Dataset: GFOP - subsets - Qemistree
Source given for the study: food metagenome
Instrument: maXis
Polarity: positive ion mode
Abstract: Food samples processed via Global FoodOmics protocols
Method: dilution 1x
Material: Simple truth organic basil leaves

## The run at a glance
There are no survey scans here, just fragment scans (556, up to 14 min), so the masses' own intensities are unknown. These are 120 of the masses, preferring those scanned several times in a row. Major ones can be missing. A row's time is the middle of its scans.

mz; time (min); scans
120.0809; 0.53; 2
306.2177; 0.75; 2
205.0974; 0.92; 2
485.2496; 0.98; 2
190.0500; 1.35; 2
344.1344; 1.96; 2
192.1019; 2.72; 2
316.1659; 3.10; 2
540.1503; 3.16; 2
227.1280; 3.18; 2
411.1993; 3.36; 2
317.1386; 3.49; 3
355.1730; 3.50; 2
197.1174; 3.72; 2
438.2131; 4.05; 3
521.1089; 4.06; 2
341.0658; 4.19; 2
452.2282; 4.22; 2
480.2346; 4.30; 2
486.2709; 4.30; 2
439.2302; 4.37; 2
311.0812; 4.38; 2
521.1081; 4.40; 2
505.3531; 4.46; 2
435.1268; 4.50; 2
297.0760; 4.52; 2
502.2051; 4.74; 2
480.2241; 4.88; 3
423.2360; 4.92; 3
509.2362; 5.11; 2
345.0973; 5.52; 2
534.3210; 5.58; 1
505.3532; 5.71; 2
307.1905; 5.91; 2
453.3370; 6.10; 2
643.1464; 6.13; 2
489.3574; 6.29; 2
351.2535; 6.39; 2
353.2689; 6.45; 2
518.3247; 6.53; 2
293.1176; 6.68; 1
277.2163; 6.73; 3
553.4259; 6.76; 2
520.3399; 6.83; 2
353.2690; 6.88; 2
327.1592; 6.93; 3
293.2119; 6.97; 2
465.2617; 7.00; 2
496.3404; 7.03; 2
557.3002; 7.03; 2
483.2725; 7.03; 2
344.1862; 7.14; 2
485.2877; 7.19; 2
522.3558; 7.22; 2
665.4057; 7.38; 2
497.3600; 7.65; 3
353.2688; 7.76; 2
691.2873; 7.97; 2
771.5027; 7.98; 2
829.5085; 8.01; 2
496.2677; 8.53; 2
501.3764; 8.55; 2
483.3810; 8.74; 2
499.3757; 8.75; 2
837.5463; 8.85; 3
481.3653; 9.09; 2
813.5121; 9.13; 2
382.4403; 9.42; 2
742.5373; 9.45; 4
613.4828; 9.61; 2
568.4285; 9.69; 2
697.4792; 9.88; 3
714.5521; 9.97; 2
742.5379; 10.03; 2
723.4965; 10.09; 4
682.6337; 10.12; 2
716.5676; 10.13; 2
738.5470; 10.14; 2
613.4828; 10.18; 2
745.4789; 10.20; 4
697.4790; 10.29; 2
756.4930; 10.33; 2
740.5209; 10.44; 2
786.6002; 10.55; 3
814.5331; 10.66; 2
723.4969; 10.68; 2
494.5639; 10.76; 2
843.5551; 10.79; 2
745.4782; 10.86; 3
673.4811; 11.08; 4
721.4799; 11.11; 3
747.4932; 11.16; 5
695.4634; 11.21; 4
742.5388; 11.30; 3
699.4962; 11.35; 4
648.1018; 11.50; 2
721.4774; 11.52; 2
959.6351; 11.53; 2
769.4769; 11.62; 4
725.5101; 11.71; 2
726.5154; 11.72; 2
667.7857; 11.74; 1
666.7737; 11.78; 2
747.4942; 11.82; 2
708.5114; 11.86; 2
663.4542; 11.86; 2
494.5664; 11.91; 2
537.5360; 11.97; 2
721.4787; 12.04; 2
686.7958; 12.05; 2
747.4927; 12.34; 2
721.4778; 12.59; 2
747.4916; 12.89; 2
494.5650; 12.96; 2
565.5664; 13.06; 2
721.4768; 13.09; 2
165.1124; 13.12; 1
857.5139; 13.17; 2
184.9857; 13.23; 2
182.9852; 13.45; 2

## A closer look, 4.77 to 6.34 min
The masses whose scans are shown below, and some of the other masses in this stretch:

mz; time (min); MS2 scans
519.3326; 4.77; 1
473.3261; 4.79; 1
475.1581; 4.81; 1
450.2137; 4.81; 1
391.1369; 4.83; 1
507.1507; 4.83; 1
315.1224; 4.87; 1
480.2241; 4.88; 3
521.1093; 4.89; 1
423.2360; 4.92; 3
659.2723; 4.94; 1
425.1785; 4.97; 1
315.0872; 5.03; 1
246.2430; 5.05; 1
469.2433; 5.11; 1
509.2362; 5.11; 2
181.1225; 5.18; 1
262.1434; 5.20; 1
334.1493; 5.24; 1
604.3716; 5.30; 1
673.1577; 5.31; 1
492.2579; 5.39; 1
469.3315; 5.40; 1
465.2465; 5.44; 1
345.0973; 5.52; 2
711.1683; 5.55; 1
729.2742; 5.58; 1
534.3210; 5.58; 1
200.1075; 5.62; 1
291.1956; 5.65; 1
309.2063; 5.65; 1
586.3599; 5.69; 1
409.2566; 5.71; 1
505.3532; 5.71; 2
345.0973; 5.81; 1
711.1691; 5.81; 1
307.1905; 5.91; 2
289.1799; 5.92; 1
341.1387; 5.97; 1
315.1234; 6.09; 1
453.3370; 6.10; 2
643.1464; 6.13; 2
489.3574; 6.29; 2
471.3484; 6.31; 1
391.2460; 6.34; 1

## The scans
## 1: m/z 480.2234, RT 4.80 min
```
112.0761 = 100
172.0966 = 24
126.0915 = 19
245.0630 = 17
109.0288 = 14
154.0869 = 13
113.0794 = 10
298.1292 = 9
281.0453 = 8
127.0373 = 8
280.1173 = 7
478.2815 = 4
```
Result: Ion formula probably C24H34NO9+. Confidence 0.54.
Peak assignments: 109.0288: C6H5O2+; 112.0761: C6H10NO+; 126.0915: C7H12NO+; 154.0869: C8H12NO2+; 172.0966: C8H14NO3+; 280.1173: C14H18NO5+; 298.1292: C14H20NO6+

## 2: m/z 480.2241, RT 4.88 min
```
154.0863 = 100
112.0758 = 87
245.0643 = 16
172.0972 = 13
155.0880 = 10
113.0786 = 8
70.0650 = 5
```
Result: By mass alone: 172.0972 C8H14NO3+, 154.0863 C8H12NO2+, 112.0758 C6H10NO+. Formula: undetermined. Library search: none.

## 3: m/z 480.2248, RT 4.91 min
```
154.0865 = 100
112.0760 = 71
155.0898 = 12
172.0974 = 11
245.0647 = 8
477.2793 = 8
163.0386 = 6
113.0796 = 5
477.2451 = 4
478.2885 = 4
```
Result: By mass alone: 172.0974 C8H14NO3+, 154.0865 C8H12NO2+, 112.0760 C6H10NO+. Formula: undetermined. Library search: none.

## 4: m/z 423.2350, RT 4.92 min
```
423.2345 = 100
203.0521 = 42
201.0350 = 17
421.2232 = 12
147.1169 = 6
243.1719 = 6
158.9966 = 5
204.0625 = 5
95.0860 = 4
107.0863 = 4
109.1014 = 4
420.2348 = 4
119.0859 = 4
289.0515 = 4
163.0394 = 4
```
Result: Precursor loses C6H12O6 to 243.1719. By mass alone: 147.1169 C11H15+, 119.0859 C9H11+, 109.1014 C8H13+, 95.0860 C7H11+. Formula: undetermined. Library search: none.

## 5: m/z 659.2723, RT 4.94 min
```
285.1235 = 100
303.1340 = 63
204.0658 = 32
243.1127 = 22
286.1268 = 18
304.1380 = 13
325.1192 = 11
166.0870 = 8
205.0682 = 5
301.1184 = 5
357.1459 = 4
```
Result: Ion C35H39N4O9+, likely [M+H]+ of C35H38N4O9; structure open. Confidence 0.90.
Possible structures for C35H38N4O9 [M+H]+ (probability): COC(=O)C1C(=O)c2c([nH]c(Cc3[nH]c(C=O)c(C)c3CCO)c2C)C1c1[nH]c(C=C2NC(=O)C(C3CO3)=C2C)c(C)c1CCC(=O)O (in silico) (0.20); other (0.80)
Peak assignments: 166.0870: C9H12NO2+; 204.0658: C11H10NO3+; 243.1127: C14H15N2O2+; 285.1235: C16H17N2O3+; 301.1184: C16H17N2O4+; 303.1340: C16H19N2O4+; 325.1192: C18H17N2O4+; 357.1459: C19H21N2O5+

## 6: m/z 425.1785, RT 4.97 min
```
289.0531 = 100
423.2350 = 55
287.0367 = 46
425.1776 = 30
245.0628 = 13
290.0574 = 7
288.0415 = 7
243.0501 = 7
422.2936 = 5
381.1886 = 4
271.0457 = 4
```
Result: Ion C19H30NaO9+, likely [M+Na]+ of C19H30O9; structure open. Confidence 0.93.
Possible structures for C19H30O9 [M+Na]+ (probability): C=CC(C)(CCC=C(C)C)OC1OC(COC(=O)CC(=O)O)C(O)C(O)C1O (0.49); CC(C)=CCCC(C)=CCOC1OC(COC(=O)CC(=O)O)C(O)C(O)C1O (0.18); other (0.33)
Peak assignments: 243.0501: C10H11O7+; 245.0628: C8H14NaO7+; 271.0457: C11H11O8+; 287.0367: C9H12NaO9+; 289.0531: C9H14NaO9+; 381.1886: C18H30NaO7+ (CO2 lost); 425.1776: C19H30NaO9+ precursor

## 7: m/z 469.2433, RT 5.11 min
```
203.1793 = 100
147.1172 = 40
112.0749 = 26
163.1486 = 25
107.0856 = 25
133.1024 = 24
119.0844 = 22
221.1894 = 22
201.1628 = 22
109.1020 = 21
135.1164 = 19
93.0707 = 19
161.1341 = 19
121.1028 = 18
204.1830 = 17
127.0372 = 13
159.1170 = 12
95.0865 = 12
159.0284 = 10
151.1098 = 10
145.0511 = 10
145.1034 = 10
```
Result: Ion formula C24H37O9+; adduct and structure open. Confidence 0.99.
Peak assignments: 93.0707: C7H9+; 95.0865: C7H11+; 107.0856: C8H11+; 109.1020: C8H13+; 135.1164: C10H15+; 147.1172: C11H15+; 159.0284: C6H7O5+; 159.1170: C12H15+; 163.1486: C12H19+; 203.1793: C15H23+; 221.1894: C15H25O+

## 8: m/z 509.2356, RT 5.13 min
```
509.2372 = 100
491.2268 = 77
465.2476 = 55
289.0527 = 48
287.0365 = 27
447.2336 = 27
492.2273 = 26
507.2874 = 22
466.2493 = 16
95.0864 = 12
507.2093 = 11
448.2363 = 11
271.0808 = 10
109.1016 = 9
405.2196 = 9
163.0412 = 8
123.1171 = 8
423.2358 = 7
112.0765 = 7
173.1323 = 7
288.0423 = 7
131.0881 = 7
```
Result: Ion formula probably C24H38NaO10+. Confidence 0.67.
Peak assignments: 95.0864: C7H11+; 109.1016: C8H13+; 123.1171: C9H15+; 173.1323: C13H17+; 271.0808: C12H15O7+; 289.0527: C9H14NaO9+; 423.2358: C21H36NaO7+ (C3H2O3 lost); 465.2476: C23H38NaO8+ (CO2 lost); 491.2268: C24H36NaO9+ (H2O lost); 509.2372: C24H38NaO10+ precursor

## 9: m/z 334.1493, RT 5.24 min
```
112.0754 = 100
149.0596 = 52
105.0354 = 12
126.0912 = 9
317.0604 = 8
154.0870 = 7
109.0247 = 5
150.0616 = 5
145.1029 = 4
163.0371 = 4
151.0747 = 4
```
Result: By mass alone: 126.0912 C7H12NO+, 112.0754 C6H10NO+. Formula: undetermined. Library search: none.

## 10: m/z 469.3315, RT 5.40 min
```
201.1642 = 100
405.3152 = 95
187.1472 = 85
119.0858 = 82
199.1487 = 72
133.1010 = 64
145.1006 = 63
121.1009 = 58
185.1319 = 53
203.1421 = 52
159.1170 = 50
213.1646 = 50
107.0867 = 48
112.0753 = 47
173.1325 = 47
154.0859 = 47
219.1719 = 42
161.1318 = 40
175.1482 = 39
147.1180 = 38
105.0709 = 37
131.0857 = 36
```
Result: Ion formula C30H45O4+; adduct and structure open. Confidence 1.00. Class: Prenol lipids.
Peak assignments: 105.0709: C8H9+; 119.0858: C9H11+; 121.1009: C9H13+; 131.0857: C10H11+; 133.1010: C10H13+; 145.1006: C11H13+; 147.1180: C11H15+; 159.1170: C12H15+; 161.1318: C12H17+; 173.1325: C13H17+; 175.1482: C13H19+; 185.1319: C14H17+; 199.1487: C15H19+; 201.1642: C15H21+; 213.1646: C16H21+; 405.3152: C29H41O+ (CH2O2 + H2O lost)

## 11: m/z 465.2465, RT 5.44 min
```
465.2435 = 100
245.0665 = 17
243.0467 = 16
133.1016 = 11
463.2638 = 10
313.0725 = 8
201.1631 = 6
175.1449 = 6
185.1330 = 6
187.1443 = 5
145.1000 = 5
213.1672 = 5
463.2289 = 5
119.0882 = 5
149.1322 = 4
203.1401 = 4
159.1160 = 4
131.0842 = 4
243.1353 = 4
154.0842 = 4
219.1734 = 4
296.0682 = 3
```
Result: By mass alone: 149.1322 C11H17+, 133.1016 C10H13+. Formula: undetermined. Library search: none.

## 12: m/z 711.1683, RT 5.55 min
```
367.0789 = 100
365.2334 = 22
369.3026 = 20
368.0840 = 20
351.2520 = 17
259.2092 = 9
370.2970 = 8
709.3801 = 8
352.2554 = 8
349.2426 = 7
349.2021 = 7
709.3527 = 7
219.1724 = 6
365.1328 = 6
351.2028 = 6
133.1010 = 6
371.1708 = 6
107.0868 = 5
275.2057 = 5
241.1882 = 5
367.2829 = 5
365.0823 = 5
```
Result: Ion formula C36H32NaO14+; adduct and structure open. A better scan would help confirm this. Confidence 0.92.
Peak assignments: 133.1010: C10H13+; 365.0823: C24H13O4+; 365.1328: C29H17+; 367.0789: C18H16NaO7+

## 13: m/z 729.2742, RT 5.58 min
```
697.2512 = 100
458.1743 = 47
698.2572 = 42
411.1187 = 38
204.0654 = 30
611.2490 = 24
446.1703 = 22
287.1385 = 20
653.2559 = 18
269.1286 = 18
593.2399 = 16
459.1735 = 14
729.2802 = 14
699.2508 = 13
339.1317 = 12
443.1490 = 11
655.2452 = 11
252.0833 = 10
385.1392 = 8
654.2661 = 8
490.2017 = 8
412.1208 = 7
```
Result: [M+H]+ of C38H40N4O11, probably Sao-PxB, C=CC1=C(C)C(=Cc2[nH]c(C3c4[nH]c(Cc5[nH]c(C=O)c(C)c5CCOC(=O)CC(=O)O)c(C)c4C(=O)C3C(=O)OC)c(CCC(=O)O)c2C)NC1=O. Confidence 0.75.
Possible structures for C38H40N4O11 [M+H]+ (probability): Sao-PxB, C=CC1=C(C)C(=Cc2[nH]c(C3c4[nH]c(Cc5[nH]c(C=O)c(C)c5CCOC(=O)CC(=O)O)c(C)c4C(=O)C3C(=O)OC)c(CCC(=O)O)c2C)NC1=O (0.75); other (0.25)
Peak assignments: 204.0654: C11H10NO3+; 252.0833: C7H14N3O7+; 269.1286: C16H17N2O2+; 287.1385: C16H19N2O3+ (piece *c1[nH]c(C=C2NC(=O)C(C=C)=C2C)c(C)c1CCC(=O)O); 339.1317: C16H21NO7+•; 385.1392: C20H21N2O6+; 411.1187: C21H19N2O7+; 443.1490: C27H23O6+; 446.1703: C25H24N3O5+; 490.2017: C32H28NO4+; 697.2512: C37H37N4O10+ (CH4O lost); 729.2802: C38H41N4O11+ precursor

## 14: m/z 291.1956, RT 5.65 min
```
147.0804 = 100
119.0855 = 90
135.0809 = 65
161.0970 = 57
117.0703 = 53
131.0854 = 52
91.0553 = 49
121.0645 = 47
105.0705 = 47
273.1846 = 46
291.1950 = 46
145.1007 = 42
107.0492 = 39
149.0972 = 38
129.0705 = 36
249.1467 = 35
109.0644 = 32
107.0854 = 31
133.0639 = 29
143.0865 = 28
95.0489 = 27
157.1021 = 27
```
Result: Ion formula C18H27O3+; adduct and structure open. Confidence 0.99.
Possible structures for C18H26O3 [M+H]+ (probability): CCC=CC=C1C(=O)C=CC1CCCCCCCC(=O)O (0.08); other (0.92)
Peak assignments: 91.0553: C7H7+; 95.0489: C6H7O+; 105.0705: C8H9+; 107.0492: C7H7O+; 107.0854: C8H11+; 109.0644: C7H9O+; 117.0703: C9H9+; 119.0855: C9H11+; 121.0645: C8H9O+; 129.0705: C10H9+; 131.0854: C10H11+; 135.0809: C9H11O+; 143.0865: C11H11+; 145.1007: C11H13+; 147.0804: C10H11O+; 149.0972: C10H13O+; 157.1021: C12H13+; 161.0970: C11H13O+; 273.1846: C18H25O2+ (H2O lost); 291.1950: C18H27O3+ precursor

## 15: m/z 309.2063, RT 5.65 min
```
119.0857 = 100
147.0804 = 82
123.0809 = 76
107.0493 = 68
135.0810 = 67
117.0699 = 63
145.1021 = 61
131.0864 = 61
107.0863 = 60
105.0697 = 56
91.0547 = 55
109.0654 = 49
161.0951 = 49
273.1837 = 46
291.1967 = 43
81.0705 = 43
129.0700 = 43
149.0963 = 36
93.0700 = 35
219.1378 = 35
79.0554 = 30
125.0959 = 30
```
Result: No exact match. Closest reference: FA 18:4+1O, CCC=CCC1C(=O)C=CC1CCCCCCCC(=O)O ([M+H-H2O]+ 275.2006), shifted by +34.0055 (+H2O2). Ion formula C18H29O4+. Reads as two hydroxyls across a double bond. The scaffold is a hypothesis.
Peak assignments: 81.0705: C6H9+; 91.0547: C7H7+; 93.0700: C7H9+; 105.0697: C8H9+; 107.0493: C7H7O+; 107.0863: C8H11+; 109.0654: C7H9O+; 117.0699: C9H9+; 119.0857: C9H11+; 123.0809: C8H11O+; 129.0700: C10H9+; 131.0864: C10H11+; 135.0810: C9H11O+; 145.1021: C11H13+; 147.0804: C10H11O+; 149.0963: C10H13O+; 219.1378: C14H19O2+ (C4H10O2 lost); 291.1967: C18H27O3+ (H2O lost)

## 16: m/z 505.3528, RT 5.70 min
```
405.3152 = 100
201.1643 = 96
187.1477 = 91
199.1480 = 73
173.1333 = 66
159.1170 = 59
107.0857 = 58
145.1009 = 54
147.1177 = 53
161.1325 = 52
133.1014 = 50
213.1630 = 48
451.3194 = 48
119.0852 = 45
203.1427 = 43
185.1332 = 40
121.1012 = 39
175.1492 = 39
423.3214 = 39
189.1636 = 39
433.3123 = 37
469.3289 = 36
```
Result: Ion C30H49O6+, likely [M+H]+ of C30H48O6; structure open. Confidence 0.98.
Peak assignments: 107.0857: C8H11+; 119.0852: C9H11+; 121.1012: C9H13+; 133.1014: C10H13+; 145.1009: C11H13+; 147.1177: C11H15+; 159.1170: C12H15+; 161.1325: C12H17+; 173.1333: C13H17+; 175.1492: C13H19+; 185.1332: C14H17+; 187.1477: C14H19+; 189.1636: C14H21+; 199.1480: C15H19+; 201.1643: C15H21+; 203.1427: C14H19O+; 213.1630: C16H21+; 405.3152: C29H41O+

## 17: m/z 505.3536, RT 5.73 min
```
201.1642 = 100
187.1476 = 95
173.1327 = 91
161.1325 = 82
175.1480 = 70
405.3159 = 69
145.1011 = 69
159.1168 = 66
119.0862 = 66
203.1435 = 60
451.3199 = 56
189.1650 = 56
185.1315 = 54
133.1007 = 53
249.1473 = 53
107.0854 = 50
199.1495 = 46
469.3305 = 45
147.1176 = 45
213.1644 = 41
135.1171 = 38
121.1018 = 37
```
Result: Ion C30H49O6+, likely [M+H]+ of C30H48O6; structure open. Confidence 0.96.
Possible structures for C30H48O6 [M+H]+ (probability): Myrianthic acid, CC1CCC2(C(=O)O)CCC3(C)C(=CCC4C5(C)CC(O)C(O)C(C)(CO)C5CCC43C)C2C1(C)O (0.15); Arjungenin, CC1(C)CCC2(C(=O)O)CCC3(C)C(=CCC4C5(C)CC(O)C(O)C(C)(CO)C5CCC43C)C2C1O (0.10); 1,2,3,19-Tetrahydroxyurs-12-en-28-oic acid, CC1CCC2(C(=O)O)CCC3(C)C(=CCC4C5(C)C(O)C(O)C(O)C(C)(C)C5CCC43C)C2C1(C)O (0.04); other (0.71)
Peak assignments: 107.0854: C8H11+; 119.0862: C9H11+; 121.1018: C9H13+; 133.1007: C10H13+; 135.1171: C10H15+; 145.1011: C11H13+; 147.1176: C11H15+; 159.1168: C12H15+; 161.1325: C12H17+; 173.1327: C13H17+; 175.1480: C13H19+; 187.1476: C14H19+; 201.1642: C15H21+; 203.1435: C14H19O+; 213.1644: C16H21+; 405.3159: C29H41O+; 451.3199: C30H43O3+ (3 H2O lost); 469.3305: C30H45O4+ (2 H2O lost)

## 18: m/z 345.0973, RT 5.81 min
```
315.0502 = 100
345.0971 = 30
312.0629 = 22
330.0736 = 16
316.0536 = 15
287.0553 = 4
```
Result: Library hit: Nevadensin; C18H16O7; [M+H]+; COc1ccc(-c2cc(=O)c3c(O)c(OC)c(O)c(OC)c3o2)cc1.
Peak assignments: 287.0553: C15H11O6+ (C3H6O lost); 312.0629: C17H12O6+•; 315.0502: C16H11O7+ (C2H6 lost); 330.0736: C17H14O7+•; 345.0971: C18H17O7+ precursor

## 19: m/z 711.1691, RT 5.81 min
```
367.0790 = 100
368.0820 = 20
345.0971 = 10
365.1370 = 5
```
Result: Elutes with scan 18, and the two masses fit one molecule, C18H16O7, as [M+H]+ there and [2M+Na]+ here. That would make the ion C36H32NaO14+.
Peak assignments: 345.0971: C18H17O7+; 365.1370: C20H22NaO5+; 367.0790: C18H16NaO7+

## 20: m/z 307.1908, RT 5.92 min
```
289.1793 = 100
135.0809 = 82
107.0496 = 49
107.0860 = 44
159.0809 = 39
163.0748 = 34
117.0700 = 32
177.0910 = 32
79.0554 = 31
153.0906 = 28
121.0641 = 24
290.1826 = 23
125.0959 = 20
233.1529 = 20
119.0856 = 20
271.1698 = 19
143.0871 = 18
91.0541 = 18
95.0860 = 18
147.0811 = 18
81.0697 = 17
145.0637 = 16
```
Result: Tentatively the lipid FA 18:5;O2 (C18H26O4, [M+H]+). Confidence 0.65.
Peak assignments: 81.0697: C6H9+; 91.0541: C7H7+; 95.0860: C7H11+; 107.0496: C7H7O+; 107.0860: C8H11+; 117.0700: C9H9+; 119.0856: C9H11+; 121.0641: C8H9O+; 125.0959: C8H13O+; 135.0809: C9H11O+; 147.0811: C10H11O+; 153.0906: C9H13O2+; 159.0809: C11H11O+; 163.0748: C10H11O2+; 177.0910: C11H13O2+; 233.1529: C15H21O2+ (C3H6O2 lost); 271.1698: C18H23O2+ (2 H2O lost); 289.1793: C18H25O3+ (H2O lost)

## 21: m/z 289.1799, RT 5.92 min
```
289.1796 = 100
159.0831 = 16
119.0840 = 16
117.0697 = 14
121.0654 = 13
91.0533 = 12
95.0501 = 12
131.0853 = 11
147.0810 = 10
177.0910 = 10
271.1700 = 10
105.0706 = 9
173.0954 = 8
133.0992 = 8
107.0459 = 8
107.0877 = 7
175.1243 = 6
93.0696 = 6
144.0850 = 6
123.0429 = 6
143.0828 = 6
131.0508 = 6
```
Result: Appears at about the same time as scan 20, and together they fit one molecule, C18H26O4, as [M+H]+ there and [M+H-H2O]+ here. The ion is then C18H25O3+.
Peak assignments: 93.0696: C7H9+; 95.0501: C6H7O+; 105.0706: C8H9+; 117.0697: C9H9+; 121.0654: C8H9O+; 131.0853: C10H11+; 147.0810: C10H11O+; 173.0954: C12H13O+; 177.0910: C11H13O2+; 271.1700: C18H23O2+ (H2O lost); 289.1796: C18H25O3+ precursor

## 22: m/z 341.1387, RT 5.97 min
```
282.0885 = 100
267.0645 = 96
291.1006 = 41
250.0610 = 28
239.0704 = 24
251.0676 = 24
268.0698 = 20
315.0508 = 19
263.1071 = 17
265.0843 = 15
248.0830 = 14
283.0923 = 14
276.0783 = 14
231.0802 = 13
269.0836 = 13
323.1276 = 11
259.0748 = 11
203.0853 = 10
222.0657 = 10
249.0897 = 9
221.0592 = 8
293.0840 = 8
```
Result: Ion formula C20H21O5+; adduct and structure open. Confidence 1.00.
Peak assignments: 203.0853: C16H11+; 221.0592: C15H9O2+; 231.0802: C17H11O+; 239.0704: C15H11O3+; 248.0830: C17H12O2+•; 259.0748: C18H11O2+; 263.1071: C18H15O2+ (C2H6O3 lost); 267.0645: C16H11O4+ (C4H10O lost); 276.0783: C18H12O3+•; 282.0885: C17H14O4+•; 323.1276: C20H19O4+ (H2O lost)

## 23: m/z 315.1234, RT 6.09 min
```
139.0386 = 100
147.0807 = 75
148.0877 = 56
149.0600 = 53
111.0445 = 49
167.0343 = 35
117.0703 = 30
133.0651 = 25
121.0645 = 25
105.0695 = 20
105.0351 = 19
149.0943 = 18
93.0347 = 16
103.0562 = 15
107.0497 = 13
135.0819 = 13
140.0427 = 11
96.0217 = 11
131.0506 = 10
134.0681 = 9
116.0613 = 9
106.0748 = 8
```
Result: Ion formula C18H19O5+; adduct and structure open. Confidence 0.99.
Peak assignments: 105.0695: C8H9+; 107.0497: C7H7O+; 111.0445: C6H7O2+; 117.0703: C9H9+; 121.0645: C8H9O+; 133.0651: C9H9O+; 139.0386: C7H7O3+; 147.0807: C10H11O+; 148.0877: C10H12O+•; 149.0600: C9H9O2+; 167.0343: C8H7O4+

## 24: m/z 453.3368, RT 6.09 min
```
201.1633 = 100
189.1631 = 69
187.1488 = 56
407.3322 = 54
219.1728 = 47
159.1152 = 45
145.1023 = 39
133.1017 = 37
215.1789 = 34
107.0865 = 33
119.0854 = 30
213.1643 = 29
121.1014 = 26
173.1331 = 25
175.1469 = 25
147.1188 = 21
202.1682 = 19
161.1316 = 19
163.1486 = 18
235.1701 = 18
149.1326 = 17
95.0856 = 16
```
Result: Ion formula C30H45O3+; adduct and structure open. Confidence 1.00.
Peak assignments: 95.0856: C7H11+; 107.0865: C8H11+; 119.0854: C9H11+; 121.1014: C9H13+; 133.1017: C10H13+; 145.1023: C11H13+; 149.1326: C11H17+; 163.1486: C12H19+; 173.1331: C13H17+; 187.1488: C14H19+; 189.1631: C14H21+; 201.1633: C15H21+; 213.1643: C16H21+; 215.1789: C16H23+; 235.1701: C15H23O2+; 407.3322: C29H43O+ (CH2O2 lost)

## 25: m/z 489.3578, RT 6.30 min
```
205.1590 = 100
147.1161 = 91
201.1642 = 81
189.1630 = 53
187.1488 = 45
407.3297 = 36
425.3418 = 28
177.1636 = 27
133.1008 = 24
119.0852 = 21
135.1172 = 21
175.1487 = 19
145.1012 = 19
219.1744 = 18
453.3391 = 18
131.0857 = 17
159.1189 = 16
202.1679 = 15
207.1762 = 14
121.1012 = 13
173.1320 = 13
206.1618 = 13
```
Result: euscaphic acid, C30H48O5, [M+H]+, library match (level 2). SMILES OC(=O)C12CCC(C)C(C)(O)C1C1=CCC3C4(C)CC(O)C(O)C(C)(C)C4CCC3(C)C1(C)CC2 Could also be arjunic acid (CC1(C)CCC2(C(=O)O)CCC3(C)C(=CCC4C5(C)CC(O)C(O)C(C)(C)C5CCC43C)C2C1O).
Peak assignments: 119.0852: C9H11+; 121.1012: C9H13+; 131.0857: C10H11+; 133.1008: C10H13+; 135.1172: C10H15+; 145.1012: C11H13+; 147.1161: C11H15+; 173.1320: C13H17+; 175.1487: C13H19+; 177.1636: C13H21+; 187.1488: C14H19+; 189.1630: C14H21+; 201.1642: C15H21+; 205.1590: C14H21O+; 219.1744: C15H23O+; 425.3418: C29H45O2+ (CH2O2 + H2O lost)

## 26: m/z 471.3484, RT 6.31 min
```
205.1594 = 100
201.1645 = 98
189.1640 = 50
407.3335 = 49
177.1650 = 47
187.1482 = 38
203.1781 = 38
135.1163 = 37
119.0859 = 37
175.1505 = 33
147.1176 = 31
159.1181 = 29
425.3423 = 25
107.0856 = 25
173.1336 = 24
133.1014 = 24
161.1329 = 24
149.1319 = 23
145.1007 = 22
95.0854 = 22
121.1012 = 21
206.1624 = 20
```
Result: Comes out with scan 25, and together they fit one molecule, C30H48O5, as [M+H]+ there and [M+H-H2O]+ here. So this ion is probably C30H47O4+.
Peak assignments: 95.0854: C7H11+; 107.0856: C8H11+; 119.0859: C9H11+; 121.1012: C9H13+; 133.1014: C10H13+; 135.1163: C10H15+; 145.1007: C11H13+; 147.1176: C11H15+; 149.1319: C11H17+; 161.1329: C12H17+; 173.1336: C13H17+; 187.1482: C14H19+; 189.1640: C14H21+; 201.1645: C15H21+; 205.1594: C14H21O+; 425.3423: C29H45O2+ (CH2O2 lost)

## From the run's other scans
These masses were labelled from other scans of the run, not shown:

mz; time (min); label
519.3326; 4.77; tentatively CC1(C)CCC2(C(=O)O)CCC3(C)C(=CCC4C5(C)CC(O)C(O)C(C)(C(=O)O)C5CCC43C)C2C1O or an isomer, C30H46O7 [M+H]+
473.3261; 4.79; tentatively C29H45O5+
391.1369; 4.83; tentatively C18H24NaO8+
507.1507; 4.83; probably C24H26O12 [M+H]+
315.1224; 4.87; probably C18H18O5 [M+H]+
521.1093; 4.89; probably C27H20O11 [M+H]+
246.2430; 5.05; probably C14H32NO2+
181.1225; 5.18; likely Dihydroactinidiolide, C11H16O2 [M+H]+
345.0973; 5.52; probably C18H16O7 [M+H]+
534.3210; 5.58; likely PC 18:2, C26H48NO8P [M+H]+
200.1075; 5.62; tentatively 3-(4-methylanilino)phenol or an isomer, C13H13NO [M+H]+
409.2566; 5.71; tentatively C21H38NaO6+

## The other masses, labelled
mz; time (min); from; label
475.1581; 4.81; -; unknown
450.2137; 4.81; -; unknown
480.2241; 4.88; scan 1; tentatively C24H34NO9+
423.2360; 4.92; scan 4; unknown
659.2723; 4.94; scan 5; probably C35H38N4O9 [M+H]+
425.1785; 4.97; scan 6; probably C19H30O9 [M+Na]+
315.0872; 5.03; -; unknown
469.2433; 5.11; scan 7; C24H37O9+
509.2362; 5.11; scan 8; tentatively C24H38NaO10+
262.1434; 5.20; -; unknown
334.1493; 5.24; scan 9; unknown
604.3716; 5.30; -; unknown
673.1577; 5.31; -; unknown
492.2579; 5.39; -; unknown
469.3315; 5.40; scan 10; C30H45O4+
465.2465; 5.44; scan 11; unknown
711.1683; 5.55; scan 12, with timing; probably [2M+Na]+ of the molecule that gives 345.0973 (C18H16O7)
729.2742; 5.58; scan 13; likely Sao-PxB, C38H40N4O11 [M+H]+
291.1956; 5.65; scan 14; C18H27O3+
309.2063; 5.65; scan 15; C18H29O4+
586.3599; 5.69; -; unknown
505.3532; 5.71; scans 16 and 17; probably C30H48O6 [M+H]+
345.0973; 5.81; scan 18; putatively Nevadensin, C18H16O7 [M+H]+
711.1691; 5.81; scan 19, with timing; probably [2M+Na]+ of the molecule that gives 345.0973 (putatively Nevadensin)
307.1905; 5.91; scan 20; tentatively FA 18:5;O2, C18H26O4 [M+H]+
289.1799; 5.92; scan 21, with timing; probably [M+H-H2O]+ of the molecule that gives 307.1905 (tentatively FA 18:5;O2)
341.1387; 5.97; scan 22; C20H21O5+
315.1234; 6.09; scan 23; C18H19O5+
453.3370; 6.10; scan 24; C30H45O3+
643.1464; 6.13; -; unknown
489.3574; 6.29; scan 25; putatively euscaphic acid or an isomer, C30H48O5 [M+H]+
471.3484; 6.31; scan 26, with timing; probably [M+H-H2O]+ of the molecule that gives 489.3574 (putatively euscaphic acid or an isomer)
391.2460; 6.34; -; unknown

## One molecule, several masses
- At 5.52 min, 2 masses probably come from one molecule, C18H16O7: 345.0973 [M+H]+ and 711.1683 [2M+Na]+.
- At 5.81 min, 2 masses probably come from one molecule, putatively Nevadensin (C18H16O7): 345.0973 [M+H]+ and 711.1691 [2M+Na]+.
- At 5.91 min, 2 masses probably come from one molecule, tentatively FA 18:5;O2 (C18H26O4): 307.1905 [M+H]+ and 289.1799 [M+H-H2O]+.
- At 6.29 min, 2 masses probably come from one molecule, putatively euscaphic acid or an isomer (C30H48O5): 489.3574 [M+H]+ and 471.3484 [M+H-H2O]+.